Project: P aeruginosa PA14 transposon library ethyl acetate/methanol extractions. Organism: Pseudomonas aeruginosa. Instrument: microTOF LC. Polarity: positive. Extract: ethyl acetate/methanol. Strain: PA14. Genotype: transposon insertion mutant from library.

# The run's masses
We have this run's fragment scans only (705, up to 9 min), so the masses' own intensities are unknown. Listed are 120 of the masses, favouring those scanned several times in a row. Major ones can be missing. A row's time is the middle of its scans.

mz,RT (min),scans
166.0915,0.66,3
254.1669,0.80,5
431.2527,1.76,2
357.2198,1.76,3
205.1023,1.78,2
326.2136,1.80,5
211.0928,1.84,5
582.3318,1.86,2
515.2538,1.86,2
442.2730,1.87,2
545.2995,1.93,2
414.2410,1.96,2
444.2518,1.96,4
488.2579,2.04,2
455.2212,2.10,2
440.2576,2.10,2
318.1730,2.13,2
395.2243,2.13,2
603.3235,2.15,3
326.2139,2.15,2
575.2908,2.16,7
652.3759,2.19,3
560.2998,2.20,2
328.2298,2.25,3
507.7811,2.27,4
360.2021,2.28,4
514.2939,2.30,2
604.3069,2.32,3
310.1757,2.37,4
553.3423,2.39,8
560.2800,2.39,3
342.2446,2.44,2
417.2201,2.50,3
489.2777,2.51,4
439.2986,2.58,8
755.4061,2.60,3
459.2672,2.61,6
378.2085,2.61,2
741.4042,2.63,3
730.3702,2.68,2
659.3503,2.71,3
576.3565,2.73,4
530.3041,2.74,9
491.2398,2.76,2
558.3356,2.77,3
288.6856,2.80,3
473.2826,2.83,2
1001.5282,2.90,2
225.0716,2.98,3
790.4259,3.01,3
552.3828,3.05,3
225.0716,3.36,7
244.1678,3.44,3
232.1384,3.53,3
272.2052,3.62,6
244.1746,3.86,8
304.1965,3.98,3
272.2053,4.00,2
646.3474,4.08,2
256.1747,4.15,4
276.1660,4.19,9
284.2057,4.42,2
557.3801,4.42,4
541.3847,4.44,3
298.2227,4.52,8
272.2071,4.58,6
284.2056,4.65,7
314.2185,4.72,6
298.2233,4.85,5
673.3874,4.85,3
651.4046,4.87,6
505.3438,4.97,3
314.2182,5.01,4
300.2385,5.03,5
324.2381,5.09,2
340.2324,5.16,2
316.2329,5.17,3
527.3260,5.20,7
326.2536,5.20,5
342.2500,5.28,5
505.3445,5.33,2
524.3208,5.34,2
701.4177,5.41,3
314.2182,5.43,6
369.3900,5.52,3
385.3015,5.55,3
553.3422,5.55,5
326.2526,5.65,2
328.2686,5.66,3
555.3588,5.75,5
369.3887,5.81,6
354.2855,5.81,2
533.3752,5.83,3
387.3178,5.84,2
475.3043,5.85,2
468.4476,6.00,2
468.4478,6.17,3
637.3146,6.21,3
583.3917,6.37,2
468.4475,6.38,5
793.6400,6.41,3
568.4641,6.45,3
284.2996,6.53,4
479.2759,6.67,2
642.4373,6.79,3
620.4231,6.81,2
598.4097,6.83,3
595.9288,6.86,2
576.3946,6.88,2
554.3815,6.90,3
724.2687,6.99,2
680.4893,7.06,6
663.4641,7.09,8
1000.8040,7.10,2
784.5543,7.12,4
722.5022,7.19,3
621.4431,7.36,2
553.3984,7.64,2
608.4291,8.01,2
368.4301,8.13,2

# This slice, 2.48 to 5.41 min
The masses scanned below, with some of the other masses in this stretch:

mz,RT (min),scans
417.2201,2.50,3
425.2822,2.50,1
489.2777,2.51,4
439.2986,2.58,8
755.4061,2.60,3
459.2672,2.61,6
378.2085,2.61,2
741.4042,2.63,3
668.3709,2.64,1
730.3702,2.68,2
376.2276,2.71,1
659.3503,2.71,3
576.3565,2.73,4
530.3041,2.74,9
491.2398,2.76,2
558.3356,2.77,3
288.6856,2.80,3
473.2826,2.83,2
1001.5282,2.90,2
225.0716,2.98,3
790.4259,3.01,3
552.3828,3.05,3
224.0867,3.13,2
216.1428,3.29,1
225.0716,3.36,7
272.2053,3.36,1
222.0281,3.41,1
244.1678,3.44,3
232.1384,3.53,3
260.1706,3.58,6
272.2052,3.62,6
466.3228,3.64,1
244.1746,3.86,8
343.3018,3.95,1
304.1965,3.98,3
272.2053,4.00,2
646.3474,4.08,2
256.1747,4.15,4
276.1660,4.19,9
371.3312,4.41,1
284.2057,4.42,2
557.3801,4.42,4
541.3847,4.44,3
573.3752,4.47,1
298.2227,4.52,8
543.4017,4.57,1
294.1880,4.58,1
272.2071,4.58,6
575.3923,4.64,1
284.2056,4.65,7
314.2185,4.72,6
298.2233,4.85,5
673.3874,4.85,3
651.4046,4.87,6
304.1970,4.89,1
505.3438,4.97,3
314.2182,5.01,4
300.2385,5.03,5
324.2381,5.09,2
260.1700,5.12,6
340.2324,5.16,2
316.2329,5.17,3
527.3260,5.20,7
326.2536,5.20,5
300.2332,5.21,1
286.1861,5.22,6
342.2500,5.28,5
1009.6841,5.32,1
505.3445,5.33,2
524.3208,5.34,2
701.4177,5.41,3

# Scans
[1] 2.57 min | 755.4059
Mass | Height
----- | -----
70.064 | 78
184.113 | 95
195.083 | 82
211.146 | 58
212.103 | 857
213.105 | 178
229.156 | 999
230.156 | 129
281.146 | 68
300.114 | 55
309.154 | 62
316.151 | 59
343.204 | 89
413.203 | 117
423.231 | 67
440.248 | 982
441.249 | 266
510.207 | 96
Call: Likely formula C33H54N8O12 ([M+H]+, ion C33H55N8O12+).
Peaks: m/z 70.064 C4H8N+; m/z 212.103 C9H14N3O3+; m/z 229.156 C11H21N2O3+; m/z 230.156 C15H20NO+

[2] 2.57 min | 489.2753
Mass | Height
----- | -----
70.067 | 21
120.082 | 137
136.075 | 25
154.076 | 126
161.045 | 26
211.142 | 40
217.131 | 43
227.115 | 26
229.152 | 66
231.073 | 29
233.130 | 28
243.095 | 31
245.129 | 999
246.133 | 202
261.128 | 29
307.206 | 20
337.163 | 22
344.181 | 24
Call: Ion formula probably C25H37N4O6+. This scan alone may not settle the call.
Peaks: m/z 120.082 C8H10N+; m/z 245.129 C14H17N2O2+

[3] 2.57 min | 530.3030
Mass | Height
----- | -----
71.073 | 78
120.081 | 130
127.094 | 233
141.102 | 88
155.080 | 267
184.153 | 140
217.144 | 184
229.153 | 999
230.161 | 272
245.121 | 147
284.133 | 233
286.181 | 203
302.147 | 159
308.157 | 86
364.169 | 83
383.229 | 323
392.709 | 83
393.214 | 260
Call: Tentatively CCC(C)C(NC(=O)C1CCCN1C(=O)CNC(=O)C1CCCN1C(=O)C(N)Cc1ccccc1)C(=O)O or a related isomer (C27H39N5O6, [M+H]+). Class: Polypeptides. This scan alone may not settle the call.
Chance of each structure for C27H39N5O6 [M+H]+: CCC(C)C(NC(=O)C1CCCN1C(=O)CNC(=O)C1CCCN1C(=O)C(N)Cc1ccccc1)C(=O)O 0.33; CC(C)CC(NC(=O)C1CCCN1C(=O)CNC(=O)C1CCCN1C(=O)C(N)Cc1ccccc1)C(=O)O (in silico) 0.07; CCC(C)C(NC(=O)C1CCCN1C(=O)C(Cc1ccccc1)NC(=O)C1CCCN1C(=O)CN)C(=O)O 0.03; something else 0.57
Peaks: m/z 120.081 C8H10N+; m/z 141.102 C7H13N2O+; m/z 229.153 C11H21N2O3+; m/z 230.161 C9H20N5O2+; m/z 284.133 C11H18N5O4+; m/z 286.181 C18H24NO2+

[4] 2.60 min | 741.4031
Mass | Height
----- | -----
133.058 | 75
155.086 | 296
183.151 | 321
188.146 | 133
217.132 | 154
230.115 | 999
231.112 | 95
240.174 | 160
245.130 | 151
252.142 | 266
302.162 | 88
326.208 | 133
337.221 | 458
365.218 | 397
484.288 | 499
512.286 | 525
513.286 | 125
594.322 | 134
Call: Tentatively CCC(C)C(NC(=O)C1CCCN1C(=O)CNC(=O)C1CCCN1C(=O)C(N)Cc1ccccc1)C(=O)N1CCCC1C(=O)NC(CC(N)=O)C(=O)O or a related isomer (C36H52N8O9, [M+H]+).
Peaks: m/z 155.086 C12H11+; m/z 183.151 C10H19N2O+; m/z 217.132 C13H17N2O+; m/z 240.174 C17H22N+

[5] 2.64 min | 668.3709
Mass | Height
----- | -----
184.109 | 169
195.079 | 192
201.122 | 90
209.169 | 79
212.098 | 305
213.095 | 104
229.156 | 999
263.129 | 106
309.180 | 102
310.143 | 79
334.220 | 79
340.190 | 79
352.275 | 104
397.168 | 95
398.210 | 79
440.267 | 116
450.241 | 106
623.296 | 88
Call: Ion formula probably C29H50N9O9+. This scan alone may not settle the call.
Peaks: m/z 184.109 C8H14N3O2+; m/z 195.079 C14H11O+

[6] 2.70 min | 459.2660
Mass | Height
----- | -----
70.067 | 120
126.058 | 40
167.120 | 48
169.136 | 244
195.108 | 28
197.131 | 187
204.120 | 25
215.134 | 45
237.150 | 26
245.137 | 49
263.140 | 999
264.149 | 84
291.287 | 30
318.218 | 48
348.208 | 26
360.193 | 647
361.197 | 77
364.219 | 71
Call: Ion formula probably C24H35N4O5+. This scan alone may not settle the call.
Peaks: m/z 70.067 C4H8N+; m/z 167.120 C9H15N2O+; m/z 264.149 C17H18N3+ loss of C7H17NO5; m/z 360.193 C19H26N3O4+ loss of C5H9NO; m/z 364.219 C19H30N3O4+ loss of C5H5NO

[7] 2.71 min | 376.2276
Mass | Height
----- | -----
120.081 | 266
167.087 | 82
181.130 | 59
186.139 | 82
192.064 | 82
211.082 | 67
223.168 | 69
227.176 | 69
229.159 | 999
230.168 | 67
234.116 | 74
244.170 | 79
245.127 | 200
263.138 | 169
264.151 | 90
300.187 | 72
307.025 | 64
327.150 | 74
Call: Likely formula C20H29N3O4 ([M+H]+, ion C20H30N3O4+). This scan alone may not settle the call.
Chance of each structure for C20H29N3O4 [M+H]+: Phe-Pro-Ile, CCC(C)C(NC(=O)C1CCCN1C(=O)C(N)Cc1ccccc1)C(=O)O 0.28; CC(C)C(NC(=O)C1CCN(C(=O)C(N)Cc2ccccc2)CC1)C(=O)O 0.07; something else 0.65
Peaks: m/z 120.081 C8H10N+; m/z 167.087 C13H11+; m/z 192.064 C10H10NO3+ loss of C10H20N2O; m/z 223.168 C14H23O2+ loss of C6H7N3O2; m/z 227.176 C12H23N2O2+ loss of C8H7NO2; m/z 229.159 C16H21O+ loss of C4H9N3O3; m/z 230.168 C14H20N3+ loss of C6H10O4; m/z 244.170 C16H22NO+ loss of C4H8N2O3; m/z 245.127 C14H17N2O2+ loss of C6H13NO2; m/z 263.138 C14H19N2O3+ loss of C6H11NO; m/z 264.151 C17H18N3+

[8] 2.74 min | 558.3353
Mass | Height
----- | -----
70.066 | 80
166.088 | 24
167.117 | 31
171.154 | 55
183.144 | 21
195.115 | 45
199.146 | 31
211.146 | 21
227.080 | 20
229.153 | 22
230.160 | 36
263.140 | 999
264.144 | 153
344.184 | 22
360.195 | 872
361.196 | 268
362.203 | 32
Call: Likely CC(C)C(N)C(=O)NC(C(=O)N1CCCC1C(=O)N1CCCC1C(=O)NC(Cc1ccccc1)C(=O)O)C(C)C or a close isomer (C29H43N5O6, [M+H]+). Class: Polypeptides.
Peaks: m/z 70.066 C4H8N+; m/z 360.195 C19H26N3O4+ loss of C10H18N2O2

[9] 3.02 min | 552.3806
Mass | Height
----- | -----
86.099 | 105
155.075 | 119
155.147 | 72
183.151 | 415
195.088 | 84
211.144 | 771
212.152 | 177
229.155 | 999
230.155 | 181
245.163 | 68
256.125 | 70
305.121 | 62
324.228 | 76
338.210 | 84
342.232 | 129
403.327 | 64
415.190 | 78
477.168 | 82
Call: Likely formula C28H49N5O6 ([M+H]+, ion C28H50N5O6+).
Chance of each structure for C28H49N5O6 [M+H]+: CC(C)CC(N)C(=O)N1CCCC1C(=O)NC(CC(C)C)C(=O)N1CCCC1C(=O)NC(CC(C)C)C(=O)O 0.15; CCC(C)C(N)C(=O)N1CCCC1C(=O)NC(C(=O)N1CCCC1C(=O)NC(C(=O)O)C(C)CC)C(C)CC (in silico) 0.03; something else 0.82
Peaks: m/z 183.151 C10H19N2O+; m/z 211.144 C11H19N2O2+; m/z 229.155 C11H21N2O3+; m/z 230.155 C15H20NO+; m/z 256.125 C6H18N5O6+; m/z 338.210 C17H28N3O4+; m/z 342.232 C12H32N5O6+

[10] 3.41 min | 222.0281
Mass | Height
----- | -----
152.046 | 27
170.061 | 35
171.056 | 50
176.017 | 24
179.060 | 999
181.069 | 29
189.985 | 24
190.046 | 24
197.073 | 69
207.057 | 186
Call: Reads as calcium adduct ion (CaC9H12NOS+).

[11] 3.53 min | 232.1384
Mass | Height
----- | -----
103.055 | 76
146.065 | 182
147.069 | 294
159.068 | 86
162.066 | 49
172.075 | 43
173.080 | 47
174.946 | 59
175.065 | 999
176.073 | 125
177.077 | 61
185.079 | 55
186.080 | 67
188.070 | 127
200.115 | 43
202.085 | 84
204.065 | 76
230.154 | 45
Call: Reads as calcium adduct ion (CaC13H22N+). This scan alone may not settle the call.

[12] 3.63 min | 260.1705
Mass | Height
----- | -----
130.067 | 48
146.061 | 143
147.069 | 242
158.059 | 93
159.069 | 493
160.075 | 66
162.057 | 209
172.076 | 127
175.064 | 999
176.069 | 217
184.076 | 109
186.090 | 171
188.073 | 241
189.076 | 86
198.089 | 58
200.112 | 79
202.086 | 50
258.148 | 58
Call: Reads as calcium adduct ion (CaC15H26N+). This scan alone may not settle the call.

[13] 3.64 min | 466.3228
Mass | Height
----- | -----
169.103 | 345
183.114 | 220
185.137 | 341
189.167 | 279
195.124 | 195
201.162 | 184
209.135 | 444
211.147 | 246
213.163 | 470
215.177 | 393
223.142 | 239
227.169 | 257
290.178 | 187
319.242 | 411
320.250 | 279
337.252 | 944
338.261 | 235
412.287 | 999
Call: Tentatively glycocholic acid, CC(CCC(=O)NCC(=O)O)C1CCC2C3C(O)CC4CC(O)CCC4(C)C3CC(O)C12C or a related isomer (C26H43NO6, [M+H]+).
Peaks: m/z 169.103 C13H13+; m/z 195.124 C8H19O5+; m/z 201.162 C15H21+; m/z 209.135 C16H17+; m/z 211.147 C16H19+; m/z 213.163 C16H21+; m/z 215.177 C16H23+; m/z 290.178 C17H24NO3+ loss of C9H20O3; m/z 319.242 C24H31+; m/z 337.252 C24H33O+; m/z 412.287 C26H38NO3+ loss of 3 H2O

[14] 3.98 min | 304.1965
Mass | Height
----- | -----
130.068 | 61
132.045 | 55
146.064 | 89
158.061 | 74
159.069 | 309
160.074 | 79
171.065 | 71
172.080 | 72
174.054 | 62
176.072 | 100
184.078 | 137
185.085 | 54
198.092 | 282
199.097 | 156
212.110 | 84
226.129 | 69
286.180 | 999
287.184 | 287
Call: Reads as calcium adduct ion (CaC17H30NO+).

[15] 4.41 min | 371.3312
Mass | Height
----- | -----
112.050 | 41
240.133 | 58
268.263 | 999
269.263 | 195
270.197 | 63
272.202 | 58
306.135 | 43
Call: Ion formula probably C21H43N2O3+. This scan alone may not settle the call.
Peaks: m/z 268.263 C17H34NO+ loss of C4H9NO2

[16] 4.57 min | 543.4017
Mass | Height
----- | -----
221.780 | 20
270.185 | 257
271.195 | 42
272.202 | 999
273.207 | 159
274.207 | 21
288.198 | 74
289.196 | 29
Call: Ion formula probably C36H51N2O2+.
Peaks: m/z 270.185 C18H24NO+; m/z 272.202 C18H26NO+; m/z 288.198 C18H26NO2+

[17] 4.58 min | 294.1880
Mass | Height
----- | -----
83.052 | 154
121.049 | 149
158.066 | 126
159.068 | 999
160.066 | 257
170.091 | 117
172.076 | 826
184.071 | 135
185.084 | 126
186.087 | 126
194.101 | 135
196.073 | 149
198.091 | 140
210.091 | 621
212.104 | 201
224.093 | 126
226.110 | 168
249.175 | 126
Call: Ion formula probably C20H24NO+. This scan alone may not settle the call.
Peaks: m/z 172.076 C11H10NO+ loss of C9H14; m/z 198.091 C13H12NO+ loss of C7H12; m/z 210.091 C14H12NO+ loss of C6H12

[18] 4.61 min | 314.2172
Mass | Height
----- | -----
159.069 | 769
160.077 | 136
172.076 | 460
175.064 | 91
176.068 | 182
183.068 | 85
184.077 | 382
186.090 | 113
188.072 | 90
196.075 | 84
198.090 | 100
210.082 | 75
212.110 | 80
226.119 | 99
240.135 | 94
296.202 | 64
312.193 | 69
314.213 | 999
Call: Likely formula C20H27NO2 ([M+H]+, ion C20H28NO2+).
Peaks: m/z 160.077 C10H10NO+ loss of C10H18O; m/z 172.076 C11H10NO+ loss of C9H18O; m/z 184.077 C12H10NO+ loss of C8H18O; m/z 186.090 C12H12NO+ loss of C8H16O; m/z 188.072 C11H10NO2+ loss of C9H18; m/z 198.090 C13H12NO+ loss of C7H16O; m/z 296.202 C20H26NO+ loss of H2O; m/z 314.213 precursor

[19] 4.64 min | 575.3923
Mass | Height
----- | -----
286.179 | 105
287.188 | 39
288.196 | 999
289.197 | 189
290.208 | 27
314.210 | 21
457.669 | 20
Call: Ion formula probably C36H51N2O4+. This ion alone may not settle the call.
Peaks: m/z 286.179 C18H24NO2+; m/z 288.196 C18H26NO2+

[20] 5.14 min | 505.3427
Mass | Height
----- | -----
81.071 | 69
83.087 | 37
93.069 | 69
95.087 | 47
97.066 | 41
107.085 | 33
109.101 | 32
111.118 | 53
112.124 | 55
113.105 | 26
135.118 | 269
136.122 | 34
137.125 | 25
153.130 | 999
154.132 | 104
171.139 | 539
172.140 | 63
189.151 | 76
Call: Likely Rha-C10-C10, CCCCCCCC(CC(=O)O)OC(=O)CC(CCCCCCC)OC1OC(C)C(O)C(O)C1O or a close isomer (C26H48O9, [M+H]+). Much of the strong signal is not assigned to this ion.

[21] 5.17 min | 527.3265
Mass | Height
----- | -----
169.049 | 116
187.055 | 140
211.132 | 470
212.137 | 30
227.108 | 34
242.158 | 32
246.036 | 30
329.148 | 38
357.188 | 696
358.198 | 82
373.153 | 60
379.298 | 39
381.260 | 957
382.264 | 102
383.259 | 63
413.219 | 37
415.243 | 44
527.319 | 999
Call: Likely Rha-C10-C10, CCCCCCCC(CC(=O)O)OC(=O)CC(CCCCCCC)OC1OC(C)C(O)C(O)C1O or a close isomer (C26H48O9, [M+Na]+). Class: Fatty Acyls.
Peaks: m/z 169.049 C8H9O4+; m/z 381.260 C20H38NaO5+ loss of C6H10O4; m/z 527.319 precursor

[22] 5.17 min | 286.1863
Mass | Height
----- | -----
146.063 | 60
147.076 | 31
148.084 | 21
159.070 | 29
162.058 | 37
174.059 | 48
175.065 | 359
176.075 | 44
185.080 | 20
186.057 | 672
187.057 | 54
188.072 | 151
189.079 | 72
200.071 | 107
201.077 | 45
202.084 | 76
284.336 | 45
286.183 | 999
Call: Reads as calcium adduct ion (CaC15H29NNa+).

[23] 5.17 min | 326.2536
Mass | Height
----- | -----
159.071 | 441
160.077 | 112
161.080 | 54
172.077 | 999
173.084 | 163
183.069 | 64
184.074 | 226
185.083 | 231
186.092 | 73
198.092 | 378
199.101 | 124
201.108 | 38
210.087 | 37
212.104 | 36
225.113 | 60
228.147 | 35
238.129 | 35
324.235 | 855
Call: Likely formula C22H31NO ([M+H]+, ion C22H32NO+).
Chance of each structure for C22H31NO [M+H]+: 3-[(E)-dodec-1-enyl]-2-methyl-1H-quinolin-4-one, CCCCCCCCCCC=Cc1c(C)[nH]c2ccccc2c1=O 0.14; 2-[(E)-tridec-4-enyl]-1H-quinolin-4-one, CCCCCCCCC=CCCCc1cc(=O)c2ccccc2[nH]1 0.07; 2-[(Z)-dodec-5-enyl]-1-methylquinolin-4-one, CCCCCCC=CCCCCc1cc(=O)c2ccccc2n1C 0.05; 2-[(E)-dodec-1-enyl]-1-methylquinolin-4-one, CCCCCCCCCCC=Cc1cc(=O)c2ccccc2n1C 0.04; 1-ethyl-2-[(E)-undec-1-enyl]quinolin-4-one, CCCCCCCCCC=Cc1cc(=O)c2ccccc2n1CC 0.03; something else 0.67
Peaks: m/z 160.077 C10H10NO+ loss of C12H22; m/z 172.077 C11H10NO+ loss of C11H22; m/z 186.092 C12H12NO+ loss of C10H20; m/z 198.092 C13H12NO+ loss of C9H20

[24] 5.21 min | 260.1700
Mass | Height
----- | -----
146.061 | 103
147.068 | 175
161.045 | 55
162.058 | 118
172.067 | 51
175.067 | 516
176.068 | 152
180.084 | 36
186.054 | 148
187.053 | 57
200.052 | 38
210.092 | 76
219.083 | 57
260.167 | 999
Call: Reads as calcium adduct ion (CaC15H26N+). This scan alone may not settle the call.

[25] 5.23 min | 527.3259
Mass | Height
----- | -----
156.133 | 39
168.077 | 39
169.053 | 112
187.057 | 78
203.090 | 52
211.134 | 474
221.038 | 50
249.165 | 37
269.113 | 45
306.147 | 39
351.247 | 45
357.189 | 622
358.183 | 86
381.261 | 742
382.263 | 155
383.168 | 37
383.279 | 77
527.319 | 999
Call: Likely Rha-C10-C10, CCCCCCCC(CC(=O)O)OC(=O)CC(CCCCCCC)OC1OC(C)C(O)C(O)C1O or a close isomer (C26H48O9, [M+Na]+).
Peaks: m/z 187.057 C6H12NaO5+; m/z 211.134 C12H19O3+; m/z 249.165 C19H21+; m/z 351.247 C19H36NaO4+ loss of C7H12O5; m/z 381.261 C20H38NaO5+ loss of C6H10O4; m/z 383.168 C17H28NaO8+ loss of C9H20O; m/z 527.319 precursor

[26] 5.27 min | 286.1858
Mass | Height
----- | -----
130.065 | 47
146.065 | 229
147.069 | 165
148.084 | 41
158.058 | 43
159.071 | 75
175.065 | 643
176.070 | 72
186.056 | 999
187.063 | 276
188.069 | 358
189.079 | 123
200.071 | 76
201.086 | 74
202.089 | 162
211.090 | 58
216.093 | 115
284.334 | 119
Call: Reads as calcium adduct ion (CaC17H28N+).

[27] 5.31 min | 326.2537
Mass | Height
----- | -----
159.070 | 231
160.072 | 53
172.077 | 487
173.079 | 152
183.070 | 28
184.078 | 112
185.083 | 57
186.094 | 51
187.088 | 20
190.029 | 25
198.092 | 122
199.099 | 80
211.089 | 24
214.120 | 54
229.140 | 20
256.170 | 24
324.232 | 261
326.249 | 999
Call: Likely formula C22H31NO ([M+H]+, ion C22H32NO+).

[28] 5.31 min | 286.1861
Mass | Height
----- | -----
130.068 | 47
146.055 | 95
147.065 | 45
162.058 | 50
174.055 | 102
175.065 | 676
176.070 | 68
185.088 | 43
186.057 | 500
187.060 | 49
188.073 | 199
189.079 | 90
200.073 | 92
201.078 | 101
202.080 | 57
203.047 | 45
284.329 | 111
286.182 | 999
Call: Reads as calcium adduct ion (CaC15H29NNa+).

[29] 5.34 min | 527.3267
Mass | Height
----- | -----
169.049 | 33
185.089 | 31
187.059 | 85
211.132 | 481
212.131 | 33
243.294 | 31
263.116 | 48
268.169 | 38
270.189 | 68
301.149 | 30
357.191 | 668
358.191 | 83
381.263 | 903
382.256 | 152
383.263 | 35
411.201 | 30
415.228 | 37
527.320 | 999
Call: Tentatively Rha-C10-C10, CCCCCCCC(CC(=O)O)OC(=O)CC(CCCCCCC)OC1OC(C)C(O)C(O)C1O or a related isomer (C26H48O9, [M+Na]+). This scan alone may not settle the call.

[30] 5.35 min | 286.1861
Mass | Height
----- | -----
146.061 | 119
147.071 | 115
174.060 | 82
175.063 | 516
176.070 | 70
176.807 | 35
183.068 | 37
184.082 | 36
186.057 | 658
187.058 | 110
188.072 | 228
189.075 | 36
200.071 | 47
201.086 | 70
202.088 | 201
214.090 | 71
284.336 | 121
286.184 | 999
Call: Reads as calcium adduct ion (CaC17H28N+).

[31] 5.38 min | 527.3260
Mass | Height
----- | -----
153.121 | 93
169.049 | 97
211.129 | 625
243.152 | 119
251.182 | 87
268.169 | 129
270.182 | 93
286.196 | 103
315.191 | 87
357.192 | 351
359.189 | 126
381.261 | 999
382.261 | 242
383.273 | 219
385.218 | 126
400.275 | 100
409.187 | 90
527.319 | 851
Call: Tentatively Rha-C10-C10, CCCCCCCC(CC(=O)O)OC(=O)CC(CCCCCCC)OC1OC(C)C(O)C(O)C1O or a related isomer (C26H48O9, [M+Na]+). This scan alone may not settle the call.
Peaks: m/z 211.129 C10H20NaO3+; m/z 251.182 C19H23+; m/z 381.261 C20H38NaO5+ loss of C6H10O4; m/z 383.273 C20H40NaO5+ loss of C6H8O4; m/z 527.319 precursor

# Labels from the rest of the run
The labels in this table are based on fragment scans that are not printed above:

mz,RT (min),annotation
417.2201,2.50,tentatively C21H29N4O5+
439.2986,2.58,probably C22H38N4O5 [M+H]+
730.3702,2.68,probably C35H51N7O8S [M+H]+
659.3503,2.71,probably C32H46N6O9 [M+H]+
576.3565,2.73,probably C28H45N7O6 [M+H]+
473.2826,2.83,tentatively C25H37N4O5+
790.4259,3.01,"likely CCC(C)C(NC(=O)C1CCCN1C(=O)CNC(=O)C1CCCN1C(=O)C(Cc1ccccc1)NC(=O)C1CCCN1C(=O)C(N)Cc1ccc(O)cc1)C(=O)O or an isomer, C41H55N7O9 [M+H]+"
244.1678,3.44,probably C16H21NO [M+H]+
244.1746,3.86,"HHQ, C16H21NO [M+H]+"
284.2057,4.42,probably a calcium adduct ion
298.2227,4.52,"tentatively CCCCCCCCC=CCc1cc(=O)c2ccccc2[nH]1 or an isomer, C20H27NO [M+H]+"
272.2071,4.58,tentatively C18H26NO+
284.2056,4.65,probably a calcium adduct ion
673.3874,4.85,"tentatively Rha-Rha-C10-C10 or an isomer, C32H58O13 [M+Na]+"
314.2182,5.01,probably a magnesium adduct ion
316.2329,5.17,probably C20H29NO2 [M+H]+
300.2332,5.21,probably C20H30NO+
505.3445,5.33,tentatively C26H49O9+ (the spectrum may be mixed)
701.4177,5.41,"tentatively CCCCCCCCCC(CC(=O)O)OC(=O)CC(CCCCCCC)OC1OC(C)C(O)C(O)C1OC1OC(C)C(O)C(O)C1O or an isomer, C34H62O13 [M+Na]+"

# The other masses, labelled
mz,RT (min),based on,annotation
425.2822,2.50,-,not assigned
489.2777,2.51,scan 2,tentatively C25H37N4O6+
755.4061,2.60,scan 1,probably C33H54N8O12 [M+H]+
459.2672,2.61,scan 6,tentatively C24H35N4O5+
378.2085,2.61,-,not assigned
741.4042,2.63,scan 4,"tentatively CCC(C)C(NC(=O)C1CCCN1C(=O)CNC(=O)C1CCCN1C(=O)C(N)Cc1ccccc1)C(=O)N1CCCC1C(=O)NC(CC(N)=O)C(=O)O or an isomer, C36H52N8O9 [M+H]+"
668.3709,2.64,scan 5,tentatively C29H50N9O9+
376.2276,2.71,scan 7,probably C20H29N3O4 [M+H]+
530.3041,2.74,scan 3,"tentatively CCC(C)C(NC(=O)C1CCCN1C(=O)CNC(=O)C1CCCN1C(=O)C(N)Cc1ccccc1)C(=O)O or an isomer, C27H39N5O6 [M+H]+"
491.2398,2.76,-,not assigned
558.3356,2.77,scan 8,"likely CC(C)C(N)C(=O)NC(C(=O)N1CCCC1C(=O)N1CCCC1C(=O)NC(Cc1ccccc1)C(=O)O)C(C)C or an isomer, C29H43N5O6 [M+H]+"
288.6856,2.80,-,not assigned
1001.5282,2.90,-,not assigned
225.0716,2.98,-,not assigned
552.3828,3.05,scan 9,probably C28H49N5O6 [M+H]+
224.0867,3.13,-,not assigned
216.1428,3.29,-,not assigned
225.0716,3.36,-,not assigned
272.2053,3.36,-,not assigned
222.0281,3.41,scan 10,probably a calcium adduct ion
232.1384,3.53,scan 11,probably a calcium adduct ion
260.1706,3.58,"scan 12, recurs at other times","probably a calcium adduct ion (perhaps background, or a peak's tail)"
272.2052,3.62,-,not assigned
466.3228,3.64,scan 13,"tentatively glycocholic acid or an isomer, C26H43NO6 [M+H]+"
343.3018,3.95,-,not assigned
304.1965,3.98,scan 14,probably a calcium adduct ion
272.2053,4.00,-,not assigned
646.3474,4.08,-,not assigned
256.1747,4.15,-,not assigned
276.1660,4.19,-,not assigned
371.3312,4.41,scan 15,tentatively C21H43N2O3+
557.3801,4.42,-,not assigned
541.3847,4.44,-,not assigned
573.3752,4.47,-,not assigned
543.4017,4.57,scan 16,tentatively C36H51N2O2+
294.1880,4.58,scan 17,tentatively C20H24NO+
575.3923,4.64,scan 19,tentatively C36H51N2O4+
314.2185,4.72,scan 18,probably C20H27NO2 [M+H]+
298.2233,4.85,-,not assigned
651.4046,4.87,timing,probably [M+H]+ of the molecule that gives 673.3874 (tentatively Rha-Rha-C10-C10 or an isomer)
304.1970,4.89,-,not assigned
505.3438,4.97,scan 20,"likely Rha-C10-C10 or an isomer, C26H48O9 [M+H]+ (the spectrum may be mixed)"
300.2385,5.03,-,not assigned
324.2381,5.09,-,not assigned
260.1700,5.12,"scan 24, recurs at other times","probably a calcium adduct ion (perhaps background, or a peak's tail)"
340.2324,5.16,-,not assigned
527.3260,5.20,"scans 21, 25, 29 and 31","likely Rha-C10-C10 or an isomer, C26H48O9 [M+Na]+"
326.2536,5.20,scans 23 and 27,probably C22H31NO [M+H]+
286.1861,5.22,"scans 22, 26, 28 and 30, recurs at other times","probably a calcium adduct ion (perhaps background, or a peak's tail)"
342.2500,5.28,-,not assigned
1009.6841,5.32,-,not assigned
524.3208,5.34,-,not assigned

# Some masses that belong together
- At 4.85 min, 2 masses probably come from one molecule, tentatively Rha-Rha-C10-C10 or an isomer (C32H58O13): 673.3874 [M+Na]+ and 651.4046 [M+H]+.